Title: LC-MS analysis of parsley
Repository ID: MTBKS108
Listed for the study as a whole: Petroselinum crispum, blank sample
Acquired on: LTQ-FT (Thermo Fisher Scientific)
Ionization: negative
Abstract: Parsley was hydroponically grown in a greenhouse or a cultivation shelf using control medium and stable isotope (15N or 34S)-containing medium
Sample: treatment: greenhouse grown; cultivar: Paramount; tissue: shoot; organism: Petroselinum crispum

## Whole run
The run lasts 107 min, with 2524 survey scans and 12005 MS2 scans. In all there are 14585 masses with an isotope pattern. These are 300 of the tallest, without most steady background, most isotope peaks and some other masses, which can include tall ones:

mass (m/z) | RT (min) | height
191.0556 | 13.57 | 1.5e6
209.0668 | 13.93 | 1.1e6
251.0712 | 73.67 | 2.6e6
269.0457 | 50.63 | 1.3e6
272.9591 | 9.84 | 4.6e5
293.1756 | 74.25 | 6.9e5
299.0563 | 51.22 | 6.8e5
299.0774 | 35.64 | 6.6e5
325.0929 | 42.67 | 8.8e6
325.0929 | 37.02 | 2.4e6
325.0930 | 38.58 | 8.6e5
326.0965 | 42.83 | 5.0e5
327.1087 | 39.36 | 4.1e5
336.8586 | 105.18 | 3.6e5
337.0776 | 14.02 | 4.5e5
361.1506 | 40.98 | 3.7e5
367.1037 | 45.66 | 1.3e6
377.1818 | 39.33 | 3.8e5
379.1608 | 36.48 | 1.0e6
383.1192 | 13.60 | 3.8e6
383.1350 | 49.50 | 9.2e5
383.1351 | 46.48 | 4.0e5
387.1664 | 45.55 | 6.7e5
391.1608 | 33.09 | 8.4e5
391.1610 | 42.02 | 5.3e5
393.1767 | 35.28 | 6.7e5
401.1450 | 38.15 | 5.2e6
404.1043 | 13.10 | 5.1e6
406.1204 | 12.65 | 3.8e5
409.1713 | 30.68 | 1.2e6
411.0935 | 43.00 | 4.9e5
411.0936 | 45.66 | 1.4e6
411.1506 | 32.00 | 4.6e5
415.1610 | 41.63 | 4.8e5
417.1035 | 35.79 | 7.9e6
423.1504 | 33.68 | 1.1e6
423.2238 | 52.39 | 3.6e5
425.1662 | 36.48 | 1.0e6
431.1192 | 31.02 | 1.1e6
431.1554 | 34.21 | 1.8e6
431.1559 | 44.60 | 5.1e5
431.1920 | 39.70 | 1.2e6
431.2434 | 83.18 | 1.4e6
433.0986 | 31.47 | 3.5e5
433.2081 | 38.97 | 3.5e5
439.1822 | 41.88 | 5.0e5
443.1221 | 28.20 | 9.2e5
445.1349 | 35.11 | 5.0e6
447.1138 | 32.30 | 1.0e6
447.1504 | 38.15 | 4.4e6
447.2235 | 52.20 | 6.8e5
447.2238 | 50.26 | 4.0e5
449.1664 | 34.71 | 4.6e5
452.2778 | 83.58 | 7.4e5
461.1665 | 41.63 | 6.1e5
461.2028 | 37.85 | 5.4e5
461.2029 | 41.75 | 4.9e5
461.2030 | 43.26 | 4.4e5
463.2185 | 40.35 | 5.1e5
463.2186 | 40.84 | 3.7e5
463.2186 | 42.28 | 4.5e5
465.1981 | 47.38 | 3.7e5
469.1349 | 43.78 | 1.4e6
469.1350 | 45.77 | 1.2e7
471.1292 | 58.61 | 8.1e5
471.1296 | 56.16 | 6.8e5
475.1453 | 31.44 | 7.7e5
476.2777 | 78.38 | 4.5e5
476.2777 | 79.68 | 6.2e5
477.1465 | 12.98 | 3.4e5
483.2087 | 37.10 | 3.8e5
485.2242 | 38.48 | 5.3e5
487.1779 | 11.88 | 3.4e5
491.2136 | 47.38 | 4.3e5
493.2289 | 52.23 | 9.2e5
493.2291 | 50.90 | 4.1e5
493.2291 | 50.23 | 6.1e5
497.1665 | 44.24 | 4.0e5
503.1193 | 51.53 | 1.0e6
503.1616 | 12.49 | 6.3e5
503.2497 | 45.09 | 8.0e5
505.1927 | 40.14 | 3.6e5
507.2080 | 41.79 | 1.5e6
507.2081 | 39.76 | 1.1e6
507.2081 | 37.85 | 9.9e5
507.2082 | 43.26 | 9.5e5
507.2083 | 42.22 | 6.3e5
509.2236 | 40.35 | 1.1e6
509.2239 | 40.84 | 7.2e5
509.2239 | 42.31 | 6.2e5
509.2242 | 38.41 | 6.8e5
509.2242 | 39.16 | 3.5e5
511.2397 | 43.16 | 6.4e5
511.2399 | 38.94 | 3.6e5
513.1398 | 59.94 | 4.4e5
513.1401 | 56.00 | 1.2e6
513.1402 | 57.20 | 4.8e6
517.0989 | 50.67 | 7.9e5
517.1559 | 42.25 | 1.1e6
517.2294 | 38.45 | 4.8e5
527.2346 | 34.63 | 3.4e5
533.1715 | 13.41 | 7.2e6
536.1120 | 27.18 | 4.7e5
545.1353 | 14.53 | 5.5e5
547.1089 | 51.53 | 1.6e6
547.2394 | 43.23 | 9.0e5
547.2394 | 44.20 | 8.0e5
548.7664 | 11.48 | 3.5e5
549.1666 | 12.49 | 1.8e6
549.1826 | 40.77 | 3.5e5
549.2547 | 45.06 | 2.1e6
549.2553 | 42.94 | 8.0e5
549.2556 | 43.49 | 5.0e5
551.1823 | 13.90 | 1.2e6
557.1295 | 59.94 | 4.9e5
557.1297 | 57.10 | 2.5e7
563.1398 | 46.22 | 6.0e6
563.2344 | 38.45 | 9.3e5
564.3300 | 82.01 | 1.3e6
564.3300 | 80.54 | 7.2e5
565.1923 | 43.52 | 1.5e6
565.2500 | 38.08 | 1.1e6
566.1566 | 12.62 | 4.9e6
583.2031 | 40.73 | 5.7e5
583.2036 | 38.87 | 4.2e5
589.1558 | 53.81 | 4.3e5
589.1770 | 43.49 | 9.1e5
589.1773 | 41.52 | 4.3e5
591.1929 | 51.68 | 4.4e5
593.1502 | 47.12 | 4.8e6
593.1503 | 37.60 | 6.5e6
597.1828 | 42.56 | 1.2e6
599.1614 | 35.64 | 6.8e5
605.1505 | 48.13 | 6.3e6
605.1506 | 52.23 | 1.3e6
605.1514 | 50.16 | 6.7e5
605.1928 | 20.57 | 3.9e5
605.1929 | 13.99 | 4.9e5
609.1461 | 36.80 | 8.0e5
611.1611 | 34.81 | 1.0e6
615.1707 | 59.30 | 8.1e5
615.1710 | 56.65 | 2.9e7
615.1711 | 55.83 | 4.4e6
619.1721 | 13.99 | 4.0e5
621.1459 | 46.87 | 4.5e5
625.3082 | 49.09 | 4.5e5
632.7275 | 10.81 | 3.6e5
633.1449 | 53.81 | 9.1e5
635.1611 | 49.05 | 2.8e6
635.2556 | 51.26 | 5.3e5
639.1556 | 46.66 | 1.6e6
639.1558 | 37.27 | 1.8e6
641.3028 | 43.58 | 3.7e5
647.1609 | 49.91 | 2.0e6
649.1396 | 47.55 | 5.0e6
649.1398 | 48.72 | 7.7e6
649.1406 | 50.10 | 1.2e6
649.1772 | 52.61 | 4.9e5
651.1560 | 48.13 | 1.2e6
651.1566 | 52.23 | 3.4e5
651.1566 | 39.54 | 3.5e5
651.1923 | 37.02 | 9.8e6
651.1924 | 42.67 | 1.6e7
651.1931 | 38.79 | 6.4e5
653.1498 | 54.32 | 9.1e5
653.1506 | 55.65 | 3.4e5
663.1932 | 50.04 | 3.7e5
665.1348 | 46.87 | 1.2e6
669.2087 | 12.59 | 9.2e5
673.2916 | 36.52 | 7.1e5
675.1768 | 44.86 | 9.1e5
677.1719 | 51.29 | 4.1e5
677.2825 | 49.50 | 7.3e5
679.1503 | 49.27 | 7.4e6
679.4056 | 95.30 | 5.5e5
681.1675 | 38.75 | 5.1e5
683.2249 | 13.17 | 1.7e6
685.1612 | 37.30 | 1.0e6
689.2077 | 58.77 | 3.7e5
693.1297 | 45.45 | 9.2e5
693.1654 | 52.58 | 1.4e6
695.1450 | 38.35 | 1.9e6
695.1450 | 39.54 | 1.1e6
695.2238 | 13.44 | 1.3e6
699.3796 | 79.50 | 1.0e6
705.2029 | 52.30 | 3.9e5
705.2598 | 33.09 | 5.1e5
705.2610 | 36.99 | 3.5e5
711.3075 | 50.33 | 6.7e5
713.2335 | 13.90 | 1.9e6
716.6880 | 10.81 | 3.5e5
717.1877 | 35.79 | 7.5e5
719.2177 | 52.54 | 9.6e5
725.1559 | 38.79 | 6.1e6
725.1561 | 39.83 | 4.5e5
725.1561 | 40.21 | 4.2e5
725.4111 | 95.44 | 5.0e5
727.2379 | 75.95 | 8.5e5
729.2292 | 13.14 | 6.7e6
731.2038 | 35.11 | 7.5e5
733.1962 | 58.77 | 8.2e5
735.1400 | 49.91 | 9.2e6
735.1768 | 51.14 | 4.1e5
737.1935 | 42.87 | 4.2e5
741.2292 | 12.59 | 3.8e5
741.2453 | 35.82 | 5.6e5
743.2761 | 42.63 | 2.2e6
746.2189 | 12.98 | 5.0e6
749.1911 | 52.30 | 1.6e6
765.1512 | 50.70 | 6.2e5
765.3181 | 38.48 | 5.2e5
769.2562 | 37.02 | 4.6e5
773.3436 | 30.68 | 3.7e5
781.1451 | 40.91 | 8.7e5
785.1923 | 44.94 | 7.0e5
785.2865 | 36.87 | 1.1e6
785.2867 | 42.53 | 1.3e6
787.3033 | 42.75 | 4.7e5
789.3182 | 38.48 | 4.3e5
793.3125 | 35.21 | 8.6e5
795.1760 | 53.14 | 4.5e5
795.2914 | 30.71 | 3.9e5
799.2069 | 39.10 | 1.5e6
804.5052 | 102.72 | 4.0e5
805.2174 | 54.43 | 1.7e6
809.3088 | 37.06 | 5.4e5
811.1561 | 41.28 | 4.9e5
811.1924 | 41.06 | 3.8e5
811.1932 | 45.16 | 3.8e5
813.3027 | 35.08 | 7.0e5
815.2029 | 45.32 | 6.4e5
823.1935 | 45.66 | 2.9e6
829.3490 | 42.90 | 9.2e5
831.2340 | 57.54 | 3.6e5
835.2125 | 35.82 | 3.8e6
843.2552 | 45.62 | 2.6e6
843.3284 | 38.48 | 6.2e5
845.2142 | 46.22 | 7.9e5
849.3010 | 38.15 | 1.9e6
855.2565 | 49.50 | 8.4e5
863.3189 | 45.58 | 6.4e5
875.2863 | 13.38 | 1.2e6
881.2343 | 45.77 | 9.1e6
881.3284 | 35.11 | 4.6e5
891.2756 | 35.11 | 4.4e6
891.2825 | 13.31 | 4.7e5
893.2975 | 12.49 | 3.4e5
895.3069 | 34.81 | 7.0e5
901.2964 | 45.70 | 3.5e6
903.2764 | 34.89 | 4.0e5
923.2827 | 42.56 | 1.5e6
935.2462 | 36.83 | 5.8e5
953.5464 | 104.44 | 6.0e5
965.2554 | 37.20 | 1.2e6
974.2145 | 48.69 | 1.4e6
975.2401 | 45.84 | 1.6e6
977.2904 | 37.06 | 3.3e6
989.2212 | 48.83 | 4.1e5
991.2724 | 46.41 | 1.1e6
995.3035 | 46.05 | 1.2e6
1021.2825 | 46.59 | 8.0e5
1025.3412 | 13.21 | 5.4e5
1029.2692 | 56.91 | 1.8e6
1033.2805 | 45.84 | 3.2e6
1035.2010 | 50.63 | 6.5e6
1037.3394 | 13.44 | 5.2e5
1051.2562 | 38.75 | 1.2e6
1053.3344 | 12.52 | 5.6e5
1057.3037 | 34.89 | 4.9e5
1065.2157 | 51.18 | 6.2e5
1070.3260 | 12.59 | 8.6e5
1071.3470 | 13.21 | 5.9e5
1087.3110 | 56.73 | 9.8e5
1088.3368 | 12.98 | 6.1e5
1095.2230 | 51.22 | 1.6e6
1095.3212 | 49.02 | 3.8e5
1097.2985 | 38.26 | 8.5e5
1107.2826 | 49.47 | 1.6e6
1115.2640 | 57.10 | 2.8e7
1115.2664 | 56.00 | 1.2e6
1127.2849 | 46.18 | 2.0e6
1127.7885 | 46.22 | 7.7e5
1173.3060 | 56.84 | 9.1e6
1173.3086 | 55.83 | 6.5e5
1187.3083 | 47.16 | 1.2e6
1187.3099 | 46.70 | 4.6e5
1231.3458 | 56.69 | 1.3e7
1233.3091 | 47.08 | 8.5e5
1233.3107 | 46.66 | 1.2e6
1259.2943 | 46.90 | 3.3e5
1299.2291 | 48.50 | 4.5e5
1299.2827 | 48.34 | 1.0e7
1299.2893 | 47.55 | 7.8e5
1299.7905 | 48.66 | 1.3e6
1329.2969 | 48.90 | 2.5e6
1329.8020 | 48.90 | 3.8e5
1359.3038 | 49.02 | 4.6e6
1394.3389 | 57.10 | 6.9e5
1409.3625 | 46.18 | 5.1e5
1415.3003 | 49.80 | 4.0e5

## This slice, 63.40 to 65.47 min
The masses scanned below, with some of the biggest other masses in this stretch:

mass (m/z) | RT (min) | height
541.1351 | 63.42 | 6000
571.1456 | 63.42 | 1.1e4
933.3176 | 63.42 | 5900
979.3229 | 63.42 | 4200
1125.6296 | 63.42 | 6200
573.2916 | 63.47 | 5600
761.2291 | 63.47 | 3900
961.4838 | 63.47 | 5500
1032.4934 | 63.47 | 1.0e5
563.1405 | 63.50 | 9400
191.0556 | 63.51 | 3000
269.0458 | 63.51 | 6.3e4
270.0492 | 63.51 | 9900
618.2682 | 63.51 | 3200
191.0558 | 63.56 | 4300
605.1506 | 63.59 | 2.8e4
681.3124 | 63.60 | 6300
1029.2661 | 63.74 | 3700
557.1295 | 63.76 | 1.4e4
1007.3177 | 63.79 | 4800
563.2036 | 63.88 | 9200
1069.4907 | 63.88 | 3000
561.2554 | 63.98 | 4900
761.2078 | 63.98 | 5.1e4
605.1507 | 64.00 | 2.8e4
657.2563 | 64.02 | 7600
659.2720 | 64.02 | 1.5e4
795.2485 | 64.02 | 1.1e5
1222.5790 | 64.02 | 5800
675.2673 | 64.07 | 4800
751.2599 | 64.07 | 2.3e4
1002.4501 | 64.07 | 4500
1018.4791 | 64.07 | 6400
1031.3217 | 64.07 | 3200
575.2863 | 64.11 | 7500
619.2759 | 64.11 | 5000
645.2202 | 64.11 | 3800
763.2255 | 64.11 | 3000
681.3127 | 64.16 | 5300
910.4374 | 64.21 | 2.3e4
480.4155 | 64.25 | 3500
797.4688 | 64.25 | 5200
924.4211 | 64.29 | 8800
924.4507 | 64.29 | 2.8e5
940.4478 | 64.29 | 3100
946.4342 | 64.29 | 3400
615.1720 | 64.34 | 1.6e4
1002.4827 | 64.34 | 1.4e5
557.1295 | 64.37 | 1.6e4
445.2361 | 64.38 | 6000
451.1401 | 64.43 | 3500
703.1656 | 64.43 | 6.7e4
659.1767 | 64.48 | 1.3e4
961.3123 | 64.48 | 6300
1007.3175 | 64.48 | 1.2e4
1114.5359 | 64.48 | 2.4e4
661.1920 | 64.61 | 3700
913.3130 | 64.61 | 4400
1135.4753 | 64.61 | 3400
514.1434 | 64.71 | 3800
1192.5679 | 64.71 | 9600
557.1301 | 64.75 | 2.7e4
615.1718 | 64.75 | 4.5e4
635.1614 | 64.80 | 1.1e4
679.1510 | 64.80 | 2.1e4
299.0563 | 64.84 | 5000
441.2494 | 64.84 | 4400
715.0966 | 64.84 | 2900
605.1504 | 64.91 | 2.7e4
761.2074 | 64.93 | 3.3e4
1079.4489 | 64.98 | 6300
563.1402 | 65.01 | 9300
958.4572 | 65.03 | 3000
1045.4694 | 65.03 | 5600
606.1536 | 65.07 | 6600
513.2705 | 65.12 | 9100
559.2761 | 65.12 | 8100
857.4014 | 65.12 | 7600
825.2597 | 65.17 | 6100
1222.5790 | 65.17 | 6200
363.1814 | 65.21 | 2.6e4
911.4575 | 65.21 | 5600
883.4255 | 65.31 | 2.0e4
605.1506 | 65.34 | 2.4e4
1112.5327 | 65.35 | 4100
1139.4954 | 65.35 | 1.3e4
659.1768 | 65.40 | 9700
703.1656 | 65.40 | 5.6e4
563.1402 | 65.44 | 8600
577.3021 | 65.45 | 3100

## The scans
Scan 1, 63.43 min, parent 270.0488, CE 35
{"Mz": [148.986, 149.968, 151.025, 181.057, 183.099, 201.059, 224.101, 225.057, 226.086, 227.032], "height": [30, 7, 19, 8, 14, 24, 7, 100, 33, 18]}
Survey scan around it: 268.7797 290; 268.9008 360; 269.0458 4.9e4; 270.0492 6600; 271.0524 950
Tentative composition C15H9O5-. The selected precursor is its M+1 isotope peak.

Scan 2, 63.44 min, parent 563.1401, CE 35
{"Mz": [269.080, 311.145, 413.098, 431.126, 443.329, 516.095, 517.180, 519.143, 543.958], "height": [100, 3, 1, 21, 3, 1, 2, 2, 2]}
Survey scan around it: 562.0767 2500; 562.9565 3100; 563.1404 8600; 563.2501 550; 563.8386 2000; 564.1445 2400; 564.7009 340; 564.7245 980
The ion is C26H27O14-. A better scan would help confirm this.

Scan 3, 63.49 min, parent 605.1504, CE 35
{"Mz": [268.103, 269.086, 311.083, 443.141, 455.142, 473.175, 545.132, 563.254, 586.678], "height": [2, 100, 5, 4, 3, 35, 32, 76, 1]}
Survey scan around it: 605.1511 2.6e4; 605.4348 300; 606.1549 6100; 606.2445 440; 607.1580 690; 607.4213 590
Tentative composition C28H29O15-. A better scan would help confirm this.

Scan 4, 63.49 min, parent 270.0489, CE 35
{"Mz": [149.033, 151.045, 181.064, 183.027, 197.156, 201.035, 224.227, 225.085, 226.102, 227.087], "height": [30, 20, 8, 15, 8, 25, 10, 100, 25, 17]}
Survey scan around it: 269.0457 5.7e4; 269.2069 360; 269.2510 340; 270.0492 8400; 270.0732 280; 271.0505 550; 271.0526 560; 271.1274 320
Tentative composition C15H9O5-. The selected precursor is its M+1 isotope peak.

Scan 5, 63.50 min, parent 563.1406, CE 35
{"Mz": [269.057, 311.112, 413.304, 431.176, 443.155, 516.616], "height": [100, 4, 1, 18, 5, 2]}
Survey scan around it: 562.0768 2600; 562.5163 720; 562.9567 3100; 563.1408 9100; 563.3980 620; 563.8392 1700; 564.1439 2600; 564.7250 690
The ion is C26H27O14-. A better scan would help confirm this. Some main peaks are unassigned, so the spectrum may be mixed.

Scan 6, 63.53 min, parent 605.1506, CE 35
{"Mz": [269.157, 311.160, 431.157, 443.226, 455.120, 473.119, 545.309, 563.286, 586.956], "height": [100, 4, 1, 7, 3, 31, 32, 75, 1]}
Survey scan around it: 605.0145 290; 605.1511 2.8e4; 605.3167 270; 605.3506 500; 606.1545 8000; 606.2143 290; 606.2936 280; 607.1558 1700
Tentative composition C28H29O15-. A better scan would help confirm this. Some main peaks are unassigned, so the spectrum may be mixed.

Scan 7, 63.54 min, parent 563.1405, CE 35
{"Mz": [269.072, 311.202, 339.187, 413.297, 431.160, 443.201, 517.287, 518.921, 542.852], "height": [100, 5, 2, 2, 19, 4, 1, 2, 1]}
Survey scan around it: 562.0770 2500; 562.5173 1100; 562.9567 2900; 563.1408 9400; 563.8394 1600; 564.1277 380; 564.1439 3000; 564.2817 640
The ion is C26H27O14-. A better scan would help confirm this. Some main peaks are unassigned, so the spectrum may be mixed.

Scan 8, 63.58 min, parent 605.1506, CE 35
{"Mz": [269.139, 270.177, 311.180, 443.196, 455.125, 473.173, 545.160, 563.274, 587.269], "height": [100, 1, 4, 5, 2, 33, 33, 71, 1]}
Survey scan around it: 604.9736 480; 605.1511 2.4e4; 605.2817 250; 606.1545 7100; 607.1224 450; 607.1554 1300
Tentative composition C28H29O15-. A better scan would help confirm this. Some main peaks are unassigned, so the spectrum may be mixed.

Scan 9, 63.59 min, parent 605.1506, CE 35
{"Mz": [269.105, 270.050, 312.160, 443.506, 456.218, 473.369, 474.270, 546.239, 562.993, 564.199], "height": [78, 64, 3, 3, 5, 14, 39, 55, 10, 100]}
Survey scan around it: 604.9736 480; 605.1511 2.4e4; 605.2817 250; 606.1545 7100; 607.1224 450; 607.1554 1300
Tentative composition C28H29O15-. A better scan would help confirm this. Some main peaks are unassigned, so the spectrum may be mixed.

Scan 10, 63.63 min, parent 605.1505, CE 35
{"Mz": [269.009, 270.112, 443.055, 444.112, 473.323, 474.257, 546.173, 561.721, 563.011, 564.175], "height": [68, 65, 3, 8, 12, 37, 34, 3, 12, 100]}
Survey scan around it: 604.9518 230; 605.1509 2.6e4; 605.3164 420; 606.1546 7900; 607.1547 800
Tentative composition C28H29O15-. A better scan would help confirm this. Some main peaks are unassigned, so the spectrum may be mixed.

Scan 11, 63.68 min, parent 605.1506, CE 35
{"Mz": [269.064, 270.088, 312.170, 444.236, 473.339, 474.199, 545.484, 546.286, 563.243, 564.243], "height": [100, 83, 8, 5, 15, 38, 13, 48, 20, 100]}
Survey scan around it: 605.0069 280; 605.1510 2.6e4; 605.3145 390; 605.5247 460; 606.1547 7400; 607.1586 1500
The ion is C28H29O15-. A better scan would help confirm this. Some main peaks are unassigned, so the spectrum may be mixed.

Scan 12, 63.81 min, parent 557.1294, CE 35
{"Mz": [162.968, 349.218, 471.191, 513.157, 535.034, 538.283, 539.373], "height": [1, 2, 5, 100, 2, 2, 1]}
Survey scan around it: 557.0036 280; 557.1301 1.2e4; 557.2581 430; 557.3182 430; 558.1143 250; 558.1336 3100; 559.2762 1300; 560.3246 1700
Formula candidates: C28H29O8S2- 0.09. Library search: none.

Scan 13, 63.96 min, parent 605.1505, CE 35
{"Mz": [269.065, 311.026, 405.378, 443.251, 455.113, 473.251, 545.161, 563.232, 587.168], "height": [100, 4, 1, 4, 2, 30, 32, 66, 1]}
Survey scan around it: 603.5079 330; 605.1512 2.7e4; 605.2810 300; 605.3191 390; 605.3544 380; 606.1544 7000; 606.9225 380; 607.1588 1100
Tentative composition C28H29O15-. A better scan would help confirm this.

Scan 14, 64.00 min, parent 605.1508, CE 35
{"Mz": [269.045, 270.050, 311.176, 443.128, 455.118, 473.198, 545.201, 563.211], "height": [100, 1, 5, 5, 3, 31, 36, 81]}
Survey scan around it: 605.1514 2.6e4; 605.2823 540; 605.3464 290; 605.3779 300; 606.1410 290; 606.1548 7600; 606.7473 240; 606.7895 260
Tentative composition C28H29O15-. A better scan would help confirm this. Some main peaks are unassigned, so the spectrum may be mixed.

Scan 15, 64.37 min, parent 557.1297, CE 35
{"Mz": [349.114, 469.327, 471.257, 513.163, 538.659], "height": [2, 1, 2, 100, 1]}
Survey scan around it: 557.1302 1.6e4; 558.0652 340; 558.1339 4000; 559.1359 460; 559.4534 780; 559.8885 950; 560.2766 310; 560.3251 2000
Formula: undetermined. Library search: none.

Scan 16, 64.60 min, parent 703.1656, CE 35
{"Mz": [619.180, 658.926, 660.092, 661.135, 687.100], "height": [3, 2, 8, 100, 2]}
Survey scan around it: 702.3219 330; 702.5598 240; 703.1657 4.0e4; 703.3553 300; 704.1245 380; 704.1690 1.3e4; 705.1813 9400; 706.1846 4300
Formula candidates: C28H35N2O17S- 0.33. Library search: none.

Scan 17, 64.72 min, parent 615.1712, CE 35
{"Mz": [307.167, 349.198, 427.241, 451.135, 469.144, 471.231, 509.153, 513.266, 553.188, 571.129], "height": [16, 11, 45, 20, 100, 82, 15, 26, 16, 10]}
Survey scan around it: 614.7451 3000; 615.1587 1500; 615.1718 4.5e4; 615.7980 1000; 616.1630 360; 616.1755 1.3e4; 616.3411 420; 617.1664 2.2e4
Formula candidates: C34H32ClN2O5S- 0.08. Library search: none.

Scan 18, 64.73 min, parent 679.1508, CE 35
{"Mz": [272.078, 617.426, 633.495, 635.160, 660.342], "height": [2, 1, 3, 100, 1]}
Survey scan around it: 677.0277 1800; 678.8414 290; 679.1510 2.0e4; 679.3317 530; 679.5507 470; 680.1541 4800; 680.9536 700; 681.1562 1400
Tentative composition C30H31O18-. Estimated probability 0.82.
Annotated peaks: 635.160: C29H31O16- loss of CO2

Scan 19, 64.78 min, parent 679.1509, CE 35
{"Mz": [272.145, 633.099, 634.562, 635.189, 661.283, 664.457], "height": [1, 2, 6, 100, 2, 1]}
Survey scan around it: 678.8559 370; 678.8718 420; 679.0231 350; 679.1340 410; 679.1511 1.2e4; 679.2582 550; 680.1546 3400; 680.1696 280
Tentative composition C30H31O18-. A better scan would help confirm this. Some main peaks are unassigned, so the spectrum may be mixed.

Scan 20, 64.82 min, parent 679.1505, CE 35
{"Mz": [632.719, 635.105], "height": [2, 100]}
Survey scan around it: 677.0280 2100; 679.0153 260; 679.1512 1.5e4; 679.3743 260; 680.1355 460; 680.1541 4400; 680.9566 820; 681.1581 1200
Tentative composition C30H31O18-. A better scan would help confirm this. Some main peaks are unassigned, so the spectrum may be mixed.

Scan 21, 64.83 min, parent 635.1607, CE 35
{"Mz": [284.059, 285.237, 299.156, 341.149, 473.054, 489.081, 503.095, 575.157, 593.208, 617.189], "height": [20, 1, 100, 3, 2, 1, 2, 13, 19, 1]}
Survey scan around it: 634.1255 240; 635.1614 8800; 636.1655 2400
Comes out with scan 18, which has this ion among its fragments, so it may be a piece broken off in the ion source. From this scan alone: Tentative composition C29H31O16-. A better scan would help confirm this. Some main peaks are unassigned, so the spectrum may be mixed.

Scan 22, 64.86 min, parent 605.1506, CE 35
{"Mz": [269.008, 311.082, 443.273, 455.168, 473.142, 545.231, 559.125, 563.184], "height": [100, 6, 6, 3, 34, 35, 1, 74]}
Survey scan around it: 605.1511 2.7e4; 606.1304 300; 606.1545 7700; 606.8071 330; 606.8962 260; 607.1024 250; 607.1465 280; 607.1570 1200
Tentative composition C28H29O15-. A better scan would help confirm this.

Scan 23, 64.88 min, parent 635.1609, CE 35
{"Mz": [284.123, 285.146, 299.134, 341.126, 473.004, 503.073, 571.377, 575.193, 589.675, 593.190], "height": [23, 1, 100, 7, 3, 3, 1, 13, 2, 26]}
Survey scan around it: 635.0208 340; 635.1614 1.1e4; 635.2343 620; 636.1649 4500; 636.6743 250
Appears at about the same time as scan 18, which has this ion among its fragments, so it may be a piece broken off in the ion source. Without that clue: Tentative composition C29H31O16-. A better scan would help confirm this.

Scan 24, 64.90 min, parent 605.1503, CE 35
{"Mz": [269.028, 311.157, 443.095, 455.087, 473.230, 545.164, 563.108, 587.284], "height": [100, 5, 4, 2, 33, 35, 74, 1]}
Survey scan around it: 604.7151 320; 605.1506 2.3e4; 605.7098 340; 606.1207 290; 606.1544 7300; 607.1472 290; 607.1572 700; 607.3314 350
Tentative composition C28H29O15-. A better scan would help confirm this.

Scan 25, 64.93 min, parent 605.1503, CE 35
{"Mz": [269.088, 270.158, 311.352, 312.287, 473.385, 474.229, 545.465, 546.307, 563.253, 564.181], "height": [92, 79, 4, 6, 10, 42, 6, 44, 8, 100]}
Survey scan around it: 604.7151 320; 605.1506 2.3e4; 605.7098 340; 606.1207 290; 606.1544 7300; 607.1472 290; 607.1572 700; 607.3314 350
Tentative composition C28H29O15-. A better scan would help confirm this. Some main peaks are unassigned, so the spectrum may be mixed.

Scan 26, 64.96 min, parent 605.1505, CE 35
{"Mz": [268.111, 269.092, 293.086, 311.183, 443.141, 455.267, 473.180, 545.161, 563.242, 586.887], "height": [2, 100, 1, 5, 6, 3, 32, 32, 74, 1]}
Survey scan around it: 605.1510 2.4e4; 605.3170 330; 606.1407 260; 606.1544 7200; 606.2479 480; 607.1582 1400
Tentative composition C28H29O15-. A better scan would help confirm this. Some main peaks are unassigned, so the spectrum may be mixed.

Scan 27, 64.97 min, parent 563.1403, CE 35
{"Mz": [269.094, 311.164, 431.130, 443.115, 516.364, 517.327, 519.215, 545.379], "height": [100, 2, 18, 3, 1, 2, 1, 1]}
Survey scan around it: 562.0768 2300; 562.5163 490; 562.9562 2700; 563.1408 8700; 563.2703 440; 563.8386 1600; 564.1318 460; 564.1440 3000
The ion is C26H27O14-. A better scan would help confirm this. Some main peaks are unassigned, so the spectrum may be mixed.

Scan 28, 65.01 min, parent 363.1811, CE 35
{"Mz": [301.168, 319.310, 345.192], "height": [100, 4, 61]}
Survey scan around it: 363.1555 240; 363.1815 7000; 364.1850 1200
The ion is C20H27O6-.

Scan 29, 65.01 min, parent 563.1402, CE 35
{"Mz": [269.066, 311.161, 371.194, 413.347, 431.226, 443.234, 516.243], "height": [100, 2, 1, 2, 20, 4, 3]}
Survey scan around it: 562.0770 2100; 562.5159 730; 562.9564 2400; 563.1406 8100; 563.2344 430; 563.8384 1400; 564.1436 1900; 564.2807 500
[M-H]- of C26H28O14; a weak lead is Apiin, O=c1cc(-c2ccc(O)cc2)oc2cc(OC3OC(CO)C(O)C(O)C3OC3OCC(O)(CO)C3O)cc(O)c12 or something close to it. A better scan would help confirm this. Estimated probability 0.57.
Annotated peaks: 269.066: C12H13O7-
Chance of each structure for C26H28O14 [M-H]-: Apiin, O=c1cc(-c2ccc(O)cc2)oc2cc(OC3OC(CO)C(O)C(O)C3OC3OCC(O)(CO)C3O)cc(O)c12 (0.16); not listed (0.84)

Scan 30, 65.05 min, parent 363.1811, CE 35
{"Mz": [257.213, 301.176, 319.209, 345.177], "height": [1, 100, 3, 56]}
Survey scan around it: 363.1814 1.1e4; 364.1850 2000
The ion is C20H27O6-. Some main peaks are unassigned, so the spectrum may be mixed.

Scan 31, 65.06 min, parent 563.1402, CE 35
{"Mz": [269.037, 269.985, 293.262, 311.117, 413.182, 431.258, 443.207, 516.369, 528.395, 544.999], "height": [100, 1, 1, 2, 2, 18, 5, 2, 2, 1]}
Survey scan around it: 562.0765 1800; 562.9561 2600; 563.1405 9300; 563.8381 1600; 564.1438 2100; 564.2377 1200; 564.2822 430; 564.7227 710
The ion is C26H27O14-. A better scan would help confirm this. Some main peaks are unassigned, so the spectrum may be mixed.

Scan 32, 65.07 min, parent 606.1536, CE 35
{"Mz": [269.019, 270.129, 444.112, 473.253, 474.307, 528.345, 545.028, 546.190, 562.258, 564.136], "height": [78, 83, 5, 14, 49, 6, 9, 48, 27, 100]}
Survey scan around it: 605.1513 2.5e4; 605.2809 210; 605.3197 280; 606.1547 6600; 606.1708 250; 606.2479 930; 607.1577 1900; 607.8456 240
Tentative composition C28H29O15-. The selected precursor is its M+1 isotope peak.

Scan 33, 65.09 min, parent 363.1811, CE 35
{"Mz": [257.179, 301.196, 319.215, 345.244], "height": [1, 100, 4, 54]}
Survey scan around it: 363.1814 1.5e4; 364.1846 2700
Tentative composition C20H27O6-. Some main peaks are unassigned, so the spectrum may be mixed.

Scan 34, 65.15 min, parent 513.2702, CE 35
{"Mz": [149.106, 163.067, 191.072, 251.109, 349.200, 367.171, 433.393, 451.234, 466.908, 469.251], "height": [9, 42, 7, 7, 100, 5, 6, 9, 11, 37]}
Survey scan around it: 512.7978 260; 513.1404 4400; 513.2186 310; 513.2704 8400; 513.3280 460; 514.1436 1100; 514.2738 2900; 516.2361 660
Tentative composition C26H41O10-.

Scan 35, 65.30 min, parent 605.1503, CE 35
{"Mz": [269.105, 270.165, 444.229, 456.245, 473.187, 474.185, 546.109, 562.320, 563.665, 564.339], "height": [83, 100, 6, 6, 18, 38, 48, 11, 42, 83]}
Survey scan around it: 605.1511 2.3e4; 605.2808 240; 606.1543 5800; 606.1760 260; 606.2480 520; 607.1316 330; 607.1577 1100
Tentative composition C28H29O15-. A better scan would help confirm this. Some main peaks are unassigned, so the spectrum may be mixed.

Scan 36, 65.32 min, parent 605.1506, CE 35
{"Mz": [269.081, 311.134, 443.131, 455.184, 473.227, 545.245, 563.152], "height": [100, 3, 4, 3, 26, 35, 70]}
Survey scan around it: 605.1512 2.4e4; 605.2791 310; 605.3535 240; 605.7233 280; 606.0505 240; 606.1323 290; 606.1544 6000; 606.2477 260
Tentative composition C28H29O15-. A better scan would help confirm this. Some main peaks are unassigned, so the spectrum may be mixed.

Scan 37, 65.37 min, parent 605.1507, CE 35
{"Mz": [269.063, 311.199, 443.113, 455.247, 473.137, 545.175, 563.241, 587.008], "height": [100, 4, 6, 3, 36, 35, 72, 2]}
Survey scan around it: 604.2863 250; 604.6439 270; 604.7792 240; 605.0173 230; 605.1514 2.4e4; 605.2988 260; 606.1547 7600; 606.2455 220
Tentative composition C28H29O15-. A better scan would help confirm this. Some main peaks are unassigned, so the spectrum may be mixed.

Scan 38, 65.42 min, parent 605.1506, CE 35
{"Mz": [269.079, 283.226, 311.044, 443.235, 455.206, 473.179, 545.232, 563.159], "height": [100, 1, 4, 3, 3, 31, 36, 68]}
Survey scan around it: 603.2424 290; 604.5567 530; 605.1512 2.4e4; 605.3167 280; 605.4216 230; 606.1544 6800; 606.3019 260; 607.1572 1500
Tentative composition C28H29O15-. A better scan would help confirm this. Some main peaks are unassigned, so the spectrum may be mixed.

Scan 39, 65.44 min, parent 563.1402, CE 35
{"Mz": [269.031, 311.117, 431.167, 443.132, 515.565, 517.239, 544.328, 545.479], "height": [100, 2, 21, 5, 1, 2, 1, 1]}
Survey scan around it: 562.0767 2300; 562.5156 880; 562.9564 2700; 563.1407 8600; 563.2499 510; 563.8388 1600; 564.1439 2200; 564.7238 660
The ion is C26H27O14-. Estimated probability 0.95.
Annotated peaks: 269.031: C11H9O8-

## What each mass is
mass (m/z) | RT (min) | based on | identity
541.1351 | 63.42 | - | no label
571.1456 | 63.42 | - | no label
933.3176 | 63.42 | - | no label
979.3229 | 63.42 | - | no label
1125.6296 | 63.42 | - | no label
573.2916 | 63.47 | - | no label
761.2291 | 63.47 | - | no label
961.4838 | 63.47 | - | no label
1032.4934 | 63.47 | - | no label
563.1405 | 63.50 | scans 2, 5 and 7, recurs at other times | probably C26H27O14- (perhaps background, or a peak's tail)
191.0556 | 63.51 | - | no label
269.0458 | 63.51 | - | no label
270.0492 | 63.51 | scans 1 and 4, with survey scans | probably an isotope peak of 269.0458
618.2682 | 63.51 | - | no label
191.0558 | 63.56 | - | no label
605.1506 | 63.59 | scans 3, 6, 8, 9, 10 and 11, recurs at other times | tentatively C28H29O15- (perhaps background, or a peak's tail)
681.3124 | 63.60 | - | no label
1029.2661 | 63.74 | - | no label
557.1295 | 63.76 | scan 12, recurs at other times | no label (perhaps background, or a peak's tail)
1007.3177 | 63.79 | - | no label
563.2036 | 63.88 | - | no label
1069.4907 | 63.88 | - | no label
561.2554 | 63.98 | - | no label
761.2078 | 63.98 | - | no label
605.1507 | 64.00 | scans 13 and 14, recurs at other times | tentatively C28H29O15- (perhaps background, or a peak's tail)
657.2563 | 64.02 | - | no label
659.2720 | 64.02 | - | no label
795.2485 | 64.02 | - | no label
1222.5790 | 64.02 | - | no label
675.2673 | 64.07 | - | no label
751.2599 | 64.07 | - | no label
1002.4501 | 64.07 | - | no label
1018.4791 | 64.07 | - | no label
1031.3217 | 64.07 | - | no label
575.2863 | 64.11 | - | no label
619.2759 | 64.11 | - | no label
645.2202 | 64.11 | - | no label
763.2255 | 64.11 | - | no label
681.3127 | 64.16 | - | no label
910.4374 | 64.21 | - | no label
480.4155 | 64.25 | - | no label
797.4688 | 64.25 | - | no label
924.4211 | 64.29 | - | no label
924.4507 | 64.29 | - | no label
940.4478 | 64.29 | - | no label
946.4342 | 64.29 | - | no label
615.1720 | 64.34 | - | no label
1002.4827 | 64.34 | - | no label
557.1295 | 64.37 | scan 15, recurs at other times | no label (perhaps background, or a peak's tail)
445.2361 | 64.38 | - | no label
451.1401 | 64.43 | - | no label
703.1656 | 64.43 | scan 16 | no label
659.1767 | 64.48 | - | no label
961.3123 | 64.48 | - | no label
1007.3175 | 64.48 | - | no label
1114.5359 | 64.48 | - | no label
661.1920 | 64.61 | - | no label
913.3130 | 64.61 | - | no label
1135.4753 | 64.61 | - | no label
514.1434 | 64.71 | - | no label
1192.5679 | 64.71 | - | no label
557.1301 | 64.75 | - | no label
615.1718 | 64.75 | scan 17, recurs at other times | no label (perhaps background, or a peak's tail)
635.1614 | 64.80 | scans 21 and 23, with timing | C29H31O16-, probably an in-source fragment of the molecule that gives 679.1510 (tentatively C30H31O18-)
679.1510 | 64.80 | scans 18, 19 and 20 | tentatively C30H31O18-
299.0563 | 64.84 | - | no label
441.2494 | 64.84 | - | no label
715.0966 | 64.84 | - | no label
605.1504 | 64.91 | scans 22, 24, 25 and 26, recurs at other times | tentatively C28H29O15- (perhaps background, or a peak's tail)
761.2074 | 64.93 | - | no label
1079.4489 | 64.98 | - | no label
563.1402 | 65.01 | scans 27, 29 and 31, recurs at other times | tentatively Apiin or an isomer, C26H28O14 [M-H]- (perhaps background, or a peak's tail)
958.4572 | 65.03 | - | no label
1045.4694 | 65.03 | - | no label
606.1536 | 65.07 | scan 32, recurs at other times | perhaps an isotope peak of C28H29O15- (perhaps background, or a peak's tail)
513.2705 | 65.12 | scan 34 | tentatively C26H41O10-
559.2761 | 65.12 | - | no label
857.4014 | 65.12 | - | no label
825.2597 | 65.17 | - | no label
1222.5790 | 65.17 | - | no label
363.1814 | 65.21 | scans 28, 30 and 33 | probably C20H27O6-
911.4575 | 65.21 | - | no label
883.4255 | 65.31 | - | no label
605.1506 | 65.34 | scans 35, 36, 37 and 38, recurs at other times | tentatively C28H29O15- (the spectrum may be mixed) (perhaps background, or a peak's tail)
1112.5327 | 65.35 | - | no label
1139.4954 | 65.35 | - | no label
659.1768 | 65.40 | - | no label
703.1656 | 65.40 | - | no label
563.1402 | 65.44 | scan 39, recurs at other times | C26H27O14- (perhaps background, or a peak's tail)
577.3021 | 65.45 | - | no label